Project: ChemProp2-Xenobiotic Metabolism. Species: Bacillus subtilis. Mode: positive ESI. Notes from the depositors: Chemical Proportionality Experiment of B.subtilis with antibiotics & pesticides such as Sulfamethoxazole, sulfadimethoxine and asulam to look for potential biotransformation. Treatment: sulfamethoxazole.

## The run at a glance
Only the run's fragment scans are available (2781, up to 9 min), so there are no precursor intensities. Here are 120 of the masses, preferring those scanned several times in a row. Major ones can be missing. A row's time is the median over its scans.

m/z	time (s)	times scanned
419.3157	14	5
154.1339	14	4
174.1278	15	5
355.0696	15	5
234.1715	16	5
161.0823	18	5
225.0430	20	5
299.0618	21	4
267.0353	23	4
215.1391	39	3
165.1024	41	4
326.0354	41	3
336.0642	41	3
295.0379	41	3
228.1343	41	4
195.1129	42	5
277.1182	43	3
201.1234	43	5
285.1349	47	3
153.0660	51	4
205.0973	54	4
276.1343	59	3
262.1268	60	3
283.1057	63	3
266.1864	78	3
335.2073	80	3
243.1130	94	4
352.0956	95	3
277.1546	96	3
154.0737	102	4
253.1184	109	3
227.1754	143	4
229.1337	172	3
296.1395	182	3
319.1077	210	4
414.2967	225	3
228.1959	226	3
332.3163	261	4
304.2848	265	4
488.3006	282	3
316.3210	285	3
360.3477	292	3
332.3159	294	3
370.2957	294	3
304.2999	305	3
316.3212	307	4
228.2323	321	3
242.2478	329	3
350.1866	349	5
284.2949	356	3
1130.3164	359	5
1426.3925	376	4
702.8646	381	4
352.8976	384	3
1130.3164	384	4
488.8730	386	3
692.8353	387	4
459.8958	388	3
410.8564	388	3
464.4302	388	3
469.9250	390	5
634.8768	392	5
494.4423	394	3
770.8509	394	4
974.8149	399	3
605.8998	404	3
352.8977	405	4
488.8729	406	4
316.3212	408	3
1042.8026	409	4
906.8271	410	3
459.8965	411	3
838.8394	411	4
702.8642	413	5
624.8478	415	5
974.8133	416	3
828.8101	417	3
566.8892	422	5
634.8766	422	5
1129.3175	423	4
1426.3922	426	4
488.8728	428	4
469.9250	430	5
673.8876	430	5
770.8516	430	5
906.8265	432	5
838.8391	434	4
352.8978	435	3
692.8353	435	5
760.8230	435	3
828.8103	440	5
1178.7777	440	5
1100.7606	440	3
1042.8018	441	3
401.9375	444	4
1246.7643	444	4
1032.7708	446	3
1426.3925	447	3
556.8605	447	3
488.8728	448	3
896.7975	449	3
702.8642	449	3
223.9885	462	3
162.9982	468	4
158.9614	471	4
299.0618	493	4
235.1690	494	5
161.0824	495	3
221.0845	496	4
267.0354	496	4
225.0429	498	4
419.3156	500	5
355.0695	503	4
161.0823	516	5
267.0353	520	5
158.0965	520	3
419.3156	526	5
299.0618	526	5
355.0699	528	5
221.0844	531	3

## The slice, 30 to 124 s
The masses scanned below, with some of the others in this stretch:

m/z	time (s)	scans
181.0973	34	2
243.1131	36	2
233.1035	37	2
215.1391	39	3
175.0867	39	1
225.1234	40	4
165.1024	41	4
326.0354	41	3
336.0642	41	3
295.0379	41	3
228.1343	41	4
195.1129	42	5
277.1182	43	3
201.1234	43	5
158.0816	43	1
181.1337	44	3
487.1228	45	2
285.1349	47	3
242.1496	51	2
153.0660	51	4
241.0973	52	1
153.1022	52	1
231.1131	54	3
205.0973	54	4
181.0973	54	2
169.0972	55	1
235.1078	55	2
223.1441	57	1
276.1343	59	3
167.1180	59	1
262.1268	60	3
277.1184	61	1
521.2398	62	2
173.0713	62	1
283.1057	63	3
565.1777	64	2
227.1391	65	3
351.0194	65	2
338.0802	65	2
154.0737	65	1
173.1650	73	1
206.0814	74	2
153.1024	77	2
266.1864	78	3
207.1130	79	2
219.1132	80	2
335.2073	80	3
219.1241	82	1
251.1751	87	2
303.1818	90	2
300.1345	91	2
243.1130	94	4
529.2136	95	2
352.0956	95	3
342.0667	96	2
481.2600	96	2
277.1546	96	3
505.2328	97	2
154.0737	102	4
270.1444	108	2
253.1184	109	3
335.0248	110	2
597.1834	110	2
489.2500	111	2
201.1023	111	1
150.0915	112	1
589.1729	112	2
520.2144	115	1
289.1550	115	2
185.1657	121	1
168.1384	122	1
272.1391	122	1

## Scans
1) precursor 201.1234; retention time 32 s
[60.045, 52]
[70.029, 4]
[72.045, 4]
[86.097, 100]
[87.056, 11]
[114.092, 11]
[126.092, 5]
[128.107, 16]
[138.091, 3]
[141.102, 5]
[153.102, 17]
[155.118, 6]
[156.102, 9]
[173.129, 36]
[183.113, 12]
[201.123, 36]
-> C9H17N2O3+; most likely C9H16N2O3 as [M+H]+. No structure assigned.
Fragment ions:
  201.123 precursor
  183.113 C9H15N2O2+ loss of H2O
  173.129 C8H17N2O2+ loss of CO
  156.102 C8H14NO2+ loss of CH3NO
  155.118 C8H15N2O+ loss of CH2O2
  153.102 C8H13N2O+ loss of CH4O2
  141.102 C7H13N2O+ loss of C2H4O2
  128.107 C7H14NO+ loss of C2H3NO2
  126.092 C7H12NO+ loss of C2H5NO2
  114.092 C6H12NO+ loss of C3H5NO2
  87.056 C3H7N2O+ loss of C6H10O2
  86.097 C5H12N+ loss of C4H5NO3
  72.045 C3H6NO+ loss of C6H11NO2
  60.045 C2H6NO+ loss of C7H11NO2

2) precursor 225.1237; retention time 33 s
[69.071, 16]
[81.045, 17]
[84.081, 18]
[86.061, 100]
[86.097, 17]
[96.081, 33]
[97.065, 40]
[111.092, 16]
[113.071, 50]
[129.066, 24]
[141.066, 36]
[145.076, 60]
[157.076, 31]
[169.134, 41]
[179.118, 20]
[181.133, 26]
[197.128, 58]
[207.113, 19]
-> The ion is C11H17N2O3+.
Fragment ions:
  207.113 C11H15N2O2+ loss of H2O
  197.128 C10H17N2O2+ loss of CO
  181.133 C10H17N2O+ loss of CO2
  179.118 C10H15N2O+ loss of CH2O2
  169.134 C9H17N2O+ loss of C2O2
  157.076 C10H9N2+
  145.076 C9H9N2+
  141.066 C6H9N2O2+ loss of C5H8O
  129.066 C5H9N2O2+ loss of C6H8O
  113.071 C5H9N2O+ loss of C6H8O2
  111.092 C6H11N2+ loss of C5H6O3
  97.065 C6H9O+ loss of C5H8N2O2
  96.081 C6H10N+ loss of C5H7NO3
  86.097 C5H12N+ loss of C6H5NO3
  86.061 C4H8NO+ loss of C7H9NO2
  84.081 C5H10N+ loss of C6H7NO3
  81.045 C4H5N2+ loss of C7H12O3
  69.071 C5H9+ loss of C6H8N2O3

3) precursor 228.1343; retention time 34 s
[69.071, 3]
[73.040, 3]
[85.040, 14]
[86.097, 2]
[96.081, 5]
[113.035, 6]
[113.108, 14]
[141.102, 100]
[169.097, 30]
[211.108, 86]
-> C10H18N3O3+; most likely C10H17N3O3 as [M+H]+. No structure assigned. Likely class: Carboxylic acids and derivatives.
Fragment ions:
  211.108 C10H15N2O3+ loss of NH3
  169.097 C8H13N2O2+ loss of C2H5NO
  141.102 C7H13N2O+ loss of C3H5NO2
  113.108 C6H13N2+ loss of C4H5NO3
  113.035 C4H5N2O2+ loss of C6H13NO
  96.081 C6H10N+ loss of C4H8N2O3
  85.040 C3H5N2O+ loss of C7H13NO2
Possible structures for C10H17N3O3 [M+H]+ (probability):
  Cordycedipeptide A, CCC(C)C1NC(=O)C(CC(N)=O)NC1=O (0.39)
  CC(C)CC1NC(=O)C(CC(N)=O)NC1=O (0.20)
  other (0.41)

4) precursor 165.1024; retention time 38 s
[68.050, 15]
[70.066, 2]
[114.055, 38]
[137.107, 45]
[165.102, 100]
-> The ion is C9H13N2O+.
Fragment ions:
  165.102 precursor
  137.107 C8H13N2+ loss of CO
  70.066 C4H8N+ loss of C5H5NO
  68.050 C4H6N+ loss of C5H7NO

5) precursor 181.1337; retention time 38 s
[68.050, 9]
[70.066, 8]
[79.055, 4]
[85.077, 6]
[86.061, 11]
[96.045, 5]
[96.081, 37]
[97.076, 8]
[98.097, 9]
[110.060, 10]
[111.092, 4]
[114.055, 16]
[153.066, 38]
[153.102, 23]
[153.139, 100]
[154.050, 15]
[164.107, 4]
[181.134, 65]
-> The ion is C10H17N2O+.
Fragment ions:
  181.134 precursor
  164.107 C10H14NO+ loss of NH3
  153.139 C9H17N2+ loss of CO
  153.102 C8H13N2O+ loss of C2H4
  111.092 C6H11N2+ loss of C4H6O
  110.060 C6H8NO+ loss of C4H9N
  98.097 C6H12N+ loss of C4H5NO
  97.076 C5H9N2+ loss of C5H8O
  96.081 C6H10N+ loss of C4H7NO
  96.045 C5H6NO+ loss of C5H11N
  86.061 C4H8NO+ loss of C6H9N
  85.077 C4H9N2+ loss of C6H8O
  79.055 C6H7+ loss of C4H10N2O
  70.066 C4H8N+ loss of C6H9NO
  68.050 C4H6N+ loss of C6H11NO

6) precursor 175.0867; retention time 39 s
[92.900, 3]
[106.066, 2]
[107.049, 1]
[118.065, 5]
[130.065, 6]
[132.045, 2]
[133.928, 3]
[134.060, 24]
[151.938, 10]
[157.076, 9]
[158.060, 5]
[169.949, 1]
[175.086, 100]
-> The ion is C10H11N2O+.
Fragment ions:
  175.086 precursor
  158.060 C10H8NO+ loss of NH3
  157.076 C10H9N2+ loss of H2O
  134.060 C8H8NO+ loss of C2H3N
  132.045 C8H6NO+ loss of C2H5N
  130.065 C9H8N+ loss of CH3NO
  118.065 C8H8N+ loss of C2H3NO
  106.066 C7H8N+ loss of C3H3NO

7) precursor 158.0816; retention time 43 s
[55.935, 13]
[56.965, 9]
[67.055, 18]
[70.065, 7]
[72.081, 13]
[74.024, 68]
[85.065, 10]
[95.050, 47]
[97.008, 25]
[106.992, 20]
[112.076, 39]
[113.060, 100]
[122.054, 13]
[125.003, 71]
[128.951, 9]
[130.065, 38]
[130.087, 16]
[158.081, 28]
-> The ion is C7H12NO3+.
Fragment ions:
  158.081 precursor
  130.087 C6H12NO2+ loss of CO
  113.060 C6H9O2+ loss of CH3NO
  112.076 C6H10NO+ loss of CH2O2
  95.050 C6H7O+ loss of CH5NO2
  85.065 C5H9O+ loss of C2H3NO2
  74.024 C2H4NO2+ loss of C5H8O
  72.081 C4H10N+ loss of C3H2O3
  70.065 C4H8N+ loss of C3H4O3
  67.055 C5H7+ loss of C2H5NO3

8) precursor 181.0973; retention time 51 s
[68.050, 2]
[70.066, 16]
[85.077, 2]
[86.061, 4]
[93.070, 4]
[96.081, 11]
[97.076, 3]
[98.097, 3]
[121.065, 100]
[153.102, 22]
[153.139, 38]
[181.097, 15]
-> The ion is C9H13N2O2+.
Fragment ions:
  181.097 precursor
  153.102 C8H13N2O+ loss of CO
  121.065 C8H9O+ loss of CH4N2O
  96.081 C6H10N+ loss of C3H3NO2
  93.070 C7H9+ loss of C2H4N2O2
  70.066 C4H8N+ loss of C5H5NO2

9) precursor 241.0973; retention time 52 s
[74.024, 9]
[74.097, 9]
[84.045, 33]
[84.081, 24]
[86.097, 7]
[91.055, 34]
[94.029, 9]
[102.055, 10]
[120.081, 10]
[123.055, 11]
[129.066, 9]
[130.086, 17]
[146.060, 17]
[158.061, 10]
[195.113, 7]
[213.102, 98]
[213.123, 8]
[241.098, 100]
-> The ion is C14H13N2O2+.
Fragment ions:
  241.098 precursor
  213.102 C13H13N2O+ loss of CO
  158.061 C10H8NO+ loss of C4H5NO
  146.060 C9H8NO+ loss of C5H5NO
  123.055 C6H7N2O+ loss of C8H6O
  120.081 C8H10N+ loss of C6H3NO2
  102.055 C4H8NO2+ loss of C10H5N
  94.029 C5H4NO+ loss of C9H9NO
  91.055 C7H7+ loss of C7H6N2O2
  84.045 C4H6NO+ loss of C10H7NO
  74.024 C2H4NO2+ loss of C12H9N

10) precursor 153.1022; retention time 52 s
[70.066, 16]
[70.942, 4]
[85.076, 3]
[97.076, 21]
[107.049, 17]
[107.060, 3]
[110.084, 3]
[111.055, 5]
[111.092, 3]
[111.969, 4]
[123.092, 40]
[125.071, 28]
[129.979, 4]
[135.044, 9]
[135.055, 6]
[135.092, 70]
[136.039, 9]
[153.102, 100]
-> The ion is C8H13N2O+.
Fragment ions:
  153.102 precursor
  135.092 C8H11N2+ loss of H2O
  125.071 C6H9N2O+ loss of C2H4
  123.092 C7H11N2+ loss of CH2O
  111.055 C5H7N2O+ loss of C3H6
  107.060 C6H7N2+ loss of C2H6O
  107.049 C7H7O+ loss of CH6N2
  97.076 C5H9N2+ loss of C3H4O
  85.076 C4H9N2+ loss of C4H4O
  70.066 C4H8N+ loss of C4H5NO

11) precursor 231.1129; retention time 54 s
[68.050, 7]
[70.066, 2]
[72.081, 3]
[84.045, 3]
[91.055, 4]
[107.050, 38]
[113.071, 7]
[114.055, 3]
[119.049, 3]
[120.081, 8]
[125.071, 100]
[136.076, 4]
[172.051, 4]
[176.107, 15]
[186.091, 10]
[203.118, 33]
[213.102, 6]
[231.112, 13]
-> The ion is C13H15N2O2+. Possibly formed in the source.
Fragment ions:
  231.112 precursor
  213.102 C13H13N2O+ loss of H2O
  203.118 C12H15N2O+ loss of CO
  186.091 C12H12NO+ loss of CH3NO
  176.107 C11H14NO+ loss of C2HNO
  136.076 C8H10NO+ loss of C5H5NO
  125.071 C6H9N2O+ loss of C7H6O
  120.081 C8H10N+ loss of C5H5NO2
  113.071 C5H9N2O+ loss of C8H6O
  107.050 C7H7O+ loss of C6H8N2O
  91.055 C7H7+ loss of C6H8N2O2
  68.050 C4H6N+ loss of C9H9NO2

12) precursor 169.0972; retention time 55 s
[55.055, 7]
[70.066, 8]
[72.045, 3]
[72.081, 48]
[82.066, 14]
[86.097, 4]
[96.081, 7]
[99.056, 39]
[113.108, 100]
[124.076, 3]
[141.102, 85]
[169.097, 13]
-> The ion is C8H13N2O2+.
Fragment ions:
  169.097 precursor
  141.102 C7H13N2O+ loss of CO
  113.108 C6H13N2+ loss of C2O2
  99.056 C4H7N2O+ loss of C4H6O
  96.081 C6H10N+ loss of C2H3NO2
  86.097 C5H12N+ loss of C3HNO2
  82.066 C5H8N+ loss of C3H5NO2
  72.081 C4H10N+ loss of C4H3NO2
  70.066 C4H8N+ loss of C4H5NO2
  55.055 C4H7+ loss of C4H6N2O2

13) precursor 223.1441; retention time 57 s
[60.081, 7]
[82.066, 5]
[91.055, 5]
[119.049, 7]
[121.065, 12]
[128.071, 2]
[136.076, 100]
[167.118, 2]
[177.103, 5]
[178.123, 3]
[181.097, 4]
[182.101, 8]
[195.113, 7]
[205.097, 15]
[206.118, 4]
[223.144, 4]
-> The ion is C12H19N2O2+. Likely class: Carboxylic acids and derivatives.
Fragment ions:
  223.144 precursor
  206.118 C12H16NO2+ loss of NH3
  195.113 C10H15N2O2+ loss of C2H4
  177.103 C10H13N2O+ loss of C2H6O
  136.076 C8H10NO+ loss of C4H9NO
  121.065 C8H9O+ loss of C4H10N2O
  119.049 C8H7O+ loss of C4H12N2O
  91.055 C7H7+ loss of C5H12N2O2
  82.066 C5H8N+ loss of C7H11NO2
  60.081 C3H10N+ loss of C9H9NO2

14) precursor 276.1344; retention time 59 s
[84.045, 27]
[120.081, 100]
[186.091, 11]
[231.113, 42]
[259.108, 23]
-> The ion is C14H18N3O3+.
Fragment ions:
  259.108 C14H15N2O3+ loss of NH3
  231.113 C13H15N2O2+ loss of CH3NO
  186.091 C12H12NO+ loss of C2H6N2O2
  120.081 C8H10N+ loss of C6H8N2O3
  84.045 C4H6NO+ loss of C10H12N2O2

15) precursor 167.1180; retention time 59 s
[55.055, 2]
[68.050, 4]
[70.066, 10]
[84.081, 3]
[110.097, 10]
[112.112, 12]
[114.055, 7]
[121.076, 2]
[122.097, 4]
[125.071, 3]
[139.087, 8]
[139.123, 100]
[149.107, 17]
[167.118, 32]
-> The ion is C9H15N2O+.
Fragment ions:
  167.118 precursor
  149.107 C9H13N2+ loss of H2O
  139.123 C8H15N2+ loss of CO
  139.087 C7H11N2O+ loss of C2H4
  122.097 C8H12N+ loss of CH3NO
  112.112 C7H14N+ loss of C2HNO
  110.097 C7H12N+ loss of C2H3NO
  70.066 C4H8N+ loss of C5H7NO
  68.050 C4H6N+ loss of C5H9NO

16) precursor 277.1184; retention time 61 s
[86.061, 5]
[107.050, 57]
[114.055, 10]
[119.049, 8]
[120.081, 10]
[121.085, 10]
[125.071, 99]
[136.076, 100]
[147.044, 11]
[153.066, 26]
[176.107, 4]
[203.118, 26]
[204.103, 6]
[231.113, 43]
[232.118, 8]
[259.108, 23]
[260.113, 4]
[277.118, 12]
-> C14H17N2O4+; most likely C14H16N2O4 as [M+H]+. No structure assigned. Likely class: Carboxylic acids and derivatives.
Fragment ions:
  277.118 precursor
  259.108 C14H15N2O3+ loss of H2O
  231.113 C13H15N2O2+ loss of CH2O2
  204.103 C12H14NO2+ loss of C2H3NO2
  203.118 C12H15N2O+ loss of C2H2O3
  176.107 C11H14NO+ loss of C3H3NO3
  153.066 C7H9N2O2+ loss of C7H8O2
  147.044 C9H7O2+ loss of C5H10N2O2
  136.076 C8H10NO+ loss of C6H7NO3
  125.071 C6H9N2O+ loss of C8H8O3
  120.081 C8H10N+ loss of C6H7NO4
  119.049 C8H7O+ loss of C6H10N2O3
  114.055 C5H8NO2+ loss of C9H9NO2
  107.050 C7H7O+ loss of C7H10N2O3
  86.061 C4H8NO+ loss of C10H9NO3

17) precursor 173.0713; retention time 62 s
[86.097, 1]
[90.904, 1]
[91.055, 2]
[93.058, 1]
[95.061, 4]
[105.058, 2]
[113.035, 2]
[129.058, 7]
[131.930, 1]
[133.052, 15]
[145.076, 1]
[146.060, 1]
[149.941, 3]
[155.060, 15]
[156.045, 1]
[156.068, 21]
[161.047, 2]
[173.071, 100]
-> The ion is C10H9N2O+.
Fragment ions:
  173.071 precursor
  156.068 C10H8N2+•
  155.060 C10H7N2+ loss of H2O
  133.052 C8H7NO+•
  129.058 C9H7N+•
  91.055 C7H7+ loss of C3H2N2O

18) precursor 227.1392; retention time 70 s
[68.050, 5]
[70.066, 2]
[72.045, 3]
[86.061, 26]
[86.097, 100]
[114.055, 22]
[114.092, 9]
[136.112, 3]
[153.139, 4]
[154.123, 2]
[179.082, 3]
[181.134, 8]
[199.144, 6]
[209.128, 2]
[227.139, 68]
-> [M+H]+, C11H18N2O3, CC(C)CC1NC(=O)C2CC(O)CN2C1=O, cyclo(L-Leu-L-4-Hyp) [level 2] Regioisomers cannot be ruled out by MS2.
Fragment ions:
  227.139 precursor
  199.144 C10H19N2O2+ loss of CO
  181.134 C10H17N2O+ loss of CH2O2
  153.139 C9H17N2+ loss of C2H2O3
  136.112 C9H14N+ loss of C2H5NO3
  114.092 C6H12NO+ loss of C5H7NO2
  114.055 C5H8NO2+ loss of C6H11NO
  86.097 C5H12N+ loss of C6H7NO3
  86.061 C4H8NO+ loss of C7H11NO2
  68.050 C4H6N+ loss of C7H13NO3

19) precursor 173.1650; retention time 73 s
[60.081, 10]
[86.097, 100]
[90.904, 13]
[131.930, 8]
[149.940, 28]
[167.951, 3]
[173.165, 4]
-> C9H21N2O+; most likely C9H20N2O as [M+H]+. No structure assigned.
Fragment ions:
  173.165 precursor
  86.097 C5H12N+ loss of C4H9NO
  60.081 C3H10N+ loss of C6H11NO

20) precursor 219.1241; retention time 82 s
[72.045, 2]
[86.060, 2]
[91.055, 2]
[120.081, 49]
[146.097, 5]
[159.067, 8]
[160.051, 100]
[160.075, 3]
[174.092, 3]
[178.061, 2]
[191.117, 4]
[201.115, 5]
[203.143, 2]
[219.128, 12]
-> The ion is C11H15N4O+.
Fragment ions:
  201.115 C11H13N4+ loss of H2O
  160.051 C8H6N3O+ loss of C3H9N
  159.067 C8H7N4+ loss of C3H8O
  146.097 C10H12N+ loss of CH3N3O
  120.081 C8H10N+ loss of C3H5N3O

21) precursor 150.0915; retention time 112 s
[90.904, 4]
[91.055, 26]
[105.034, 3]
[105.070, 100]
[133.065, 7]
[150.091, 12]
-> The ion is C9H12NO+.
Fragment ions:
  150.091 precursor
  133.065 C9H9O+ loss of NH3
  105.070 C8H9+ loss of CH3NO
  91.055 C7H7+ loss of C2H5NO

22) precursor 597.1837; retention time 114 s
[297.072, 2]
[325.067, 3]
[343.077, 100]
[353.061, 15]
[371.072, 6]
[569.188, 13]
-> Formula C23H31F3N4O9S ([M+H]+), rings plus double bonds: 9. No structure assigned.
Fragment ions:
  569.188 C22H32F3N4O8S+ loss of CO

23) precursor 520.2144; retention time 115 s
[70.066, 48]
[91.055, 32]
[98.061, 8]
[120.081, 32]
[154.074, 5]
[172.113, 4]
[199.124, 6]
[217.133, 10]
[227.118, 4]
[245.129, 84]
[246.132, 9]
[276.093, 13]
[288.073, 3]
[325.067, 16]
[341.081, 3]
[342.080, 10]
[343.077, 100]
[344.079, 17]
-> By mass alone: 120.081 C8H10N+, 98.061 C5H8NO+, 91.055 C7H7+. Commonly read as 120.081 (phenylalanine immonium), 91.055 (benzyl or tropylium), though other structures fit.

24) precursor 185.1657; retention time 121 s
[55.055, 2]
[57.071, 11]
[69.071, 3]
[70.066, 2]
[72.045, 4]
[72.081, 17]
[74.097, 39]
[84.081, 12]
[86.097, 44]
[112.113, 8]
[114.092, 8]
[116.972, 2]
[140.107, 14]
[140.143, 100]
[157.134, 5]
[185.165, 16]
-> The ion is C10H21N2O+.
Fragment ions:
  185.165 precursor
  157.134 C8H17N2O+ loss of C2H4
  140.143 C9H18N+ loss of CH3NO
  140.107 C8H14NO+ loss of C2H7N
  114.092 C6H12NO+ loss of C4H9N
  112.113 C7H14N+ loss of C3H7NO
  86.097 C5H12N+ loss of C5H9NO
  84.081 C5H10N+ loss of C5H11NO
  74.097 C4H12N+ loss of C6H9NO
  72.081 C4H10N+ loss of C6H11NO
  57.071 C4H9+ loss of C6H12N2O

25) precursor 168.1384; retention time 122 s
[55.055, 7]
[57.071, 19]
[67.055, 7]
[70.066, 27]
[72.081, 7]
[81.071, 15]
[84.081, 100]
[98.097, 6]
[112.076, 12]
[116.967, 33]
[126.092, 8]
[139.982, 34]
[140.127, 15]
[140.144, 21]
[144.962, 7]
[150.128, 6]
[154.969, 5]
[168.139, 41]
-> The ion is C10H18NO+.
Fragment ions:
  168.139 precursor
  150.128 C10H16N+ loss of H2O
  140.144 C9H18N+ loss of CO
  126.092 C7H12NO+ loss of C3H6
  112.076 C6H10NO+ loss of C4H8
  98.097 C6H12N+ loss of C4H6O
  84.081 C5H10N+ loss of C5H8O
  81.071 C6H9+ loss of C4H9NO
  72.081 C4H10N+ loss of C6H8O
  70.066 C4H8N+ loss of C6H10O
  67.055 C5H7+ loss of C5H11NO
  57.071 C4H9+ loss of C6H9NO
  55.055 C4H7+ loss of C6H11NO

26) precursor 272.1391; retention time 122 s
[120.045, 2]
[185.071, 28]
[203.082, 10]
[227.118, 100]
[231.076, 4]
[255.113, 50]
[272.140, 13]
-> Tentative composition C15H18N3O2+.
Fragment ions:
  272.140 precursor
  255.113 C15H15N2O2+ loss of NH3
  227.118 C14H15N2O+ loss of CH3NO
  203.082 C11H11N2O2+ loss of C4H7N
  185.071 C11H9N2O+ loss of C4H9NO
Possible structures for C15H17N3O2 [M+H]+ (probability):
  O=C(Cc1c[nH]c2ccccc12)NC(=O)C1CCCN1 (in silico) (0.19)
  other (0.81)

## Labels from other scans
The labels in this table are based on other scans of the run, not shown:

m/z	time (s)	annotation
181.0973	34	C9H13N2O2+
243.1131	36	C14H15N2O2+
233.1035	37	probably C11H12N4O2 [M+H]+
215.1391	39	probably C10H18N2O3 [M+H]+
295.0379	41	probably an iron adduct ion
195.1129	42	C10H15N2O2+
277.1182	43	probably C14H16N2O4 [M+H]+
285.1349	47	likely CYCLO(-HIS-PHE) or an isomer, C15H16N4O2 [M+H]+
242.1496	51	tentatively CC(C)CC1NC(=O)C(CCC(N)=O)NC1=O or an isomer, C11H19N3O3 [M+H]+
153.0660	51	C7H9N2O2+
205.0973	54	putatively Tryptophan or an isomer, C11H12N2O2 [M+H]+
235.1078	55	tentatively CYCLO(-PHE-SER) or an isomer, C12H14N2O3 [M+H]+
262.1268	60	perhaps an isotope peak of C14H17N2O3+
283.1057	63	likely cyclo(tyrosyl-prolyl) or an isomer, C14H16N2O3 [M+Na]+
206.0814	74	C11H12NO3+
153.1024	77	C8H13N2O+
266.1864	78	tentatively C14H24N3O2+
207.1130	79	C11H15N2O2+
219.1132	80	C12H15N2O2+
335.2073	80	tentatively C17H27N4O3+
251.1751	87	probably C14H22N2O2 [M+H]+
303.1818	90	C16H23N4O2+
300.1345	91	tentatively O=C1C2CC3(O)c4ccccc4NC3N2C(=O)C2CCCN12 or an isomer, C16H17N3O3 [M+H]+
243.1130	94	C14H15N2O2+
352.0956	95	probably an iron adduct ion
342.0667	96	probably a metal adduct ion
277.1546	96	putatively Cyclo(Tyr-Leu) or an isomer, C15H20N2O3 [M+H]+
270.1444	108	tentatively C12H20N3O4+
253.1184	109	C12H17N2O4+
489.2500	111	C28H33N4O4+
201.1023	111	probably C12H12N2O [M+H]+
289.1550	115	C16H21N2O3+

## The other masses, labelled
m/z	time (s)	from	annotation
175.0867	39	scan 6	C10H11N2O+
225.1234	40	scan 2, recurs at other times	C11H17N2O3+ (perhaps background, or a peak's tail)
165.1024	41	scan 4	C9H13N2O+
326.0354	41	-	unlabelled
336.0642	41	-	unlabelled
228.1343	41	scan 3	probably C10H17N3O3 [M+H]+
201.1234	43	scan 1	probably C9H16N2O3 [M+H]+
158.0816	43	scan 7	C7H12NO3+
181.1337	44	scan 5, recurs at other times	C10H17N2O+ (perhaps background, or a peak's tail)
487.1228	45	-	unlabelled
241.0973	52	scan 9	C14H13N2O2+
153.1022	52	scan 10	C8H13N2O+
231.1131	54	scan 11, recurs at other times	C13H15N2O2+ (perhaps background, or a peak's tail)
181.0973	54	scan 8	C9H13N2O2+
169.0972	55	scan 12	C8H13N2O2+
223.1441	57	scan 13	C12H19N2O2+
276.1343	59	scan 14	C14H18N3O3+
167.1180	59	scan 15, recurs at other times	C9H15N2O+ (perhaps background, or a peak's tail)
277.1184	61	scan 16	probably C14H16N2O4 [M+H]+
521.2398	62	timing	probably [2M+H]+ of the molecule that gives 283.1057 (likely cyclo(tyrosyl-prolyl) or an isomer)
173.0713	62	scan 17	C10H9N2O+
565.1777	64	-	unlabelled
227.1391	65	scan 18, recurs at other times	putatively cyclo(L-Leu-L-4-Hyp) or an isomer, C11H18N2O3 [M+H]+ (perhaps background, or a peak's tail)
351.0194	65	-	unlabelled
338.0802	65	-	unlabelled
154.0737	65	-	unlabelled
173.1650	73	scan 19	probably C9H20N2O [M+H]+
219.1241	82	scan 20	C11H15N4O+
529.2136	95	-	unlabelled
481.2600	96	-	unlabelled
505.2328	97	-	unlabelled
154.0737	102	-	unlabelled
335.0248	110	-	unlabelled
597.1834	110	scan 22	probably C23H31F3N4O9S [M+H]+
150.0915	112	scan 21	C9H12NO+
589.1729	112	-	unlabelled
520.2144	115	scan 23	unlabelled
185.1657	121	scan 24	C10H21N2O+
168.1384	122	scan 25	C10H18NO+
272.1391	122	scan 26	tentatively C15H18N3O2+

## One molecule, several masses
- At 63 s, 2 masses probably come from one molecule, likely cyclo(tyrosyl-prolyl) or an isomer (C14H16N2O3): 283.1057 [M+Na]+ and 521.2398 [2M+H]+.